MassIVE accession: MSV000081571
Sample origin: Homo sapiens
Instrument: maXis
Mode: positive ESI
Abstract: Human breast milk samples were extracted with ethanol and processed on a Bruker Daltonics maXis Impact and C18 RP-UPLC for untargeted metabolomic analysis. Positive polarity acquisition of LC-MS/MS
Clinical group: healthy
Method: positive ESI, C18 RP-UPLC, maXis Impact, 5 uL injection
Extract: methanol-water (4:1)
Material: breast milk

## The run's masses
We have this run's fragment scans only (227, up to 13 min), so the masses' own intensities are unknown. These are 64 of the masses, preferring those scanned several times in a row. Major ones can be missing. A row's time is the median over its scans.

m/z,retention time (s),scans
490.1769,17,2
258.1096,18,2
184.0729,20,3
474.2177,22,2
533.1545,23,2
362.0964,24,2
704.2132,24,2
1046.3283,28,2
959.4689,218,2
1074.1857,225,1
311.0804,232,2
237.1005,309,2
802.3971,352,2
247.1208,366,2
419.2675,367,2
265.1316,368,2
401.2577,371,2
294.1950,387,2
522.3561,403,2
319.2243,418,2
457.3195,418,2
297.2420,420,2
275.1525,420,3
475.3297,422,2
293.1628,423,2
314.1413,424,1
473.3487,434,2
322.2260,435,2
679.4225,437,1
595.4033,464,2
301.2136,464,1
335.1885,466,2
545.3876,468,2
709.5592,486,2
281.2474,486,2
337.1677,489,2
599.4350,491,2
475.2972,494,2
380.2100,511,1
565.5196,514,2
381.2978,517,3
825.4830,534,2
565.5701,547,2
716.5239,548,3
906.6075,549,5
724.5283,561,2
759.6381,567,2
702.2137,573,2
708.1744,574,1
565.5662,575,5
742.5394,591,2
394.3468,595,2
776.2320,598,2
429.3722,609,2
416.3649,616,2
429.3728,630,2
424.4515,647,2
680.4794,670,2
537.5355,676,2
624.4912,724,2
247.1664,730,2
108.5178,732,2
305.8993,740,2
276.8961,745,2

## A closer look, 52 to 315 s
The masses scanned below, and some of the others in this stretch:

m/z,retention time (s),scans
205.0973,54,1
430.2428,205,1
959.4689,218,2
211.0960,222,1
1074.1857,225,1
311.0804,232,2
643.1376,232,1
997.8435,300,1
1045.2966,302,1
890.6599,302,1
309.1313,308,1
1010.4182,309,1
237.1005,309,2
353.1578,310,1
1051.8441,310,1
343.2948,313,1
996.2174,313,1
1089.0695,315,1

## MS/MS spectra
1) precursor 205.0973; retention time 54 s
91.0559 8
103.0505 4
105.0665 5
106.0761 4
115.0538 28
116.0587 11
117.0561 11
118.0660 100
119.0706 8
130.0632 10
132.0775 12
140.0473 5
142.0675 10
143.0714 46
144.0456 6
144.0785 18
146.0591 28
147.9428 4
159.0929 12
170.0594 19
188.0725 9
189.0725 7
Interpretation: Likely formula C11H12N2O2 ([M+H]+, ion C11H13N2O2+). A better scan would help confirm this. Confidence 0.92.
Fragment ions: 103.0505 C3H7N2O2+ | 105.0665 C3H9N2O2+ | 115.0538 C9H7+ loss of C2H6N2O2 | 118.0660 C8H8N+ loss of C3H5NO2 | 146.0591 C9H8NO+ loss of C2H5NO | 170.0594 C11H8NO+ loss of H2O + NH3

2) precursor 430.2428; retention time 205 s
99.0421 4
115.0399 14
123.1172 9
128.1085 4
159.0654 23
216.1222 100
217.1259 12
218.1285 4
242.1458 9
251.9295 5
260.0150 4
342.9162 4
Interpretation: Ion formula probably C21H36NO8+. A better scan would help confirm this. Confidence 0.80.
Fragment ions: 115.0399 C5H7O3+ | 123.1172 C9H15+ | 159.0654 C7H11O4+ | 216.1222 C10H18NO4+

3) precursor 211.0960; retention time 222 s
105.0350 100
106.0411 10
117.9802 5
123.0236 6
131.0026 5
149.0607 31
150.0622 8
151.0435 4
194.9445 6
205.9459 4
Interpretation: Ion formula C11H15O4+; adduct and structure open. A better scan would help confirm this. Much of the strong signal is not assigned to this ion.

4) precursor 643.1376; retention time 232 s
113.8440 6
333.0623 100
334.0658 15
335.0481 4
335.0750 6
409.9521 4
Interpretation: Ion formula probably C24H28N8NaO8S2+. Confidence 0.79.

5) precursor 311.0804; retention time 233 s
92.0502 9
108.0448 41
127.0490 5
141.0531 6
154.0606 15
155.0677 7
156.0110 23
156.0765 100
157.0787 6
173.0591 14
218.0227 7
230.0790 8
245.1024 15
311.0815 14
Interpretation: Likely Sulfadimethoxine, COc1cc(NS(=O)(=O)c2ccc(N)cc2)nc(OC)n1 (C12H14N4O4S, [M+H]+). Confidence 0.78. Class: Benzene and substituted derivatives.
Ranked candidates for C12H14N4O4S [M+H]+: Sulfadimethoxine, COc1cc(NS(=O)(=O)c2ccc(N)cc2)nc(OC)n1, p=78% | sulphamoprine, COc1cc(OC)nc(NS(=O)(=O)c2ccc(N)cc2)n1, p=9% | Sulfadoxine, COc1ncnc(NS(=O)(=O)c2ccc(N)cc2)c1OC, p=5% | not listed, p=8%
Fragment ions: 92.0502 C6H6N+ (piece *c1ccc(N)cc1) | 108.0448 C6H6NO+ | 154.0606 C6H8N3O2+ (piece *Nc1cc(OC)nc(OC)n1) | 156.0110 C6H6NO2S+ (piece *S(=O)(=O)c1ccc(N)cc1) | 156.0765 C6H10N3O2+ (piece *Nc1cc(OC)nc(OC)n1) | 218.0227 C6H8N3O4S+ (piece *S(=O)(=O)Nc1cc(OC)nc(OC)n1) | 245.1024 C12H13N4O2+ loss of H2O2S | 311.0815 precursor

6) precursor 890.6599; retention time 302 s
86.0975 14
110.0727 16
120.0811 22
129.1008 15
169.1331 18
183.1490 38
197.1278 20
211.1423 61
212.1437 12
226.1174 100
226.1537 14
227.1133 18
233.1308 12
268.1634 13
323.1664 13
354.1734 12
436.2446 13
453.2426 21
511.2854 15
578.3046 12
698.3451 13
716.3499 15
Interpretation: Small ions: 120.0811 C8H10N+. Commonly read as 120.0811 (phenylalanine immonium), though other structures fit. Formula: undetermined. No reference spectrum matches.

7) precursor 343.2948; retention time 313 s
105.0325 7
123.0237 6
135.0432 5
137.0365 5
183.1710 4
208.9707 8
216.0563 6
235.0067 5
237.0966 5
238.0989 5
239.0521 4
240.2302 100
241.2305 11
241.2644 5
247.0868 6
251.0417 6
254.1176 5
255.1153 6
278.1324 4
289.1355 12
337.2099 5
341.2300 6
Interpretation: Ion formula probably C19H39N2O3+.

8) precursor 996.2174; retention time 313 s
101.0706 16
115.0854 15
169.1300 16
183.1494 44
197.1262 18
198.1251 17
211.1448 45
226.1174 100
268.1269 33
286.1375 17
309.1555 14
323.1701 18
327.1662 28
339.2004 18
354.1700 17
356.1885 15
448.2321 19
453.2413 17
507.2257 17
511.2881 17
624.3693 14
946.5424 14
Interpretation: Small ions: 101.0706 C4H9N2O+. Formula: undetermined. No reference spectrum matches.

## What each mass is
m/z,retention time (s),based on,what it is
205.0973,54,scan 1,probably C11H12N2O2 [M+H]+
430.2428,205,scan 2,tentatively C21H36NO8+
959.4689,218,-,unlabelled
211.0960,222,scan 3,probably C11H15O4+ (the spectrum may be mixed)
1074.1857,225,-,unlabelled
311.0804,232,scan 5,"likely Sulfadimethoxine, C12H14N4O4S [M+H]+, often an added standard"
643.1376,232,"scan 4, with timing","probably [2M+Na]+ of the molecule that gives 311.0804 (likely Sulfadimethoxine), often an added standard"
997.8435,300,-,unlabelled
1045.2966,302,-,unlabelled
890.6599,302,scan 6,unlabelled
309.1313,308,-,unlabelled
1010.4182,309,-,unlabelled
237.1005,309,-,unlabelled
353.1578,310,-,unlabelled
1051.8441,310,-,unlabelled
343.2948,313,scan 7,tentatively C19H39N2O3+
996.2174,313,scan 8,unlabelled
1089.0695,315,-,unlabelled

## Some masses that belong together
- At 232 s, 2 masses probably come from one molecule, likely Sulfadimethoxine (C12H14N4O4S), often an added standard: 311.0804 [M+H]+ and 643.1376 [2M+Na]+.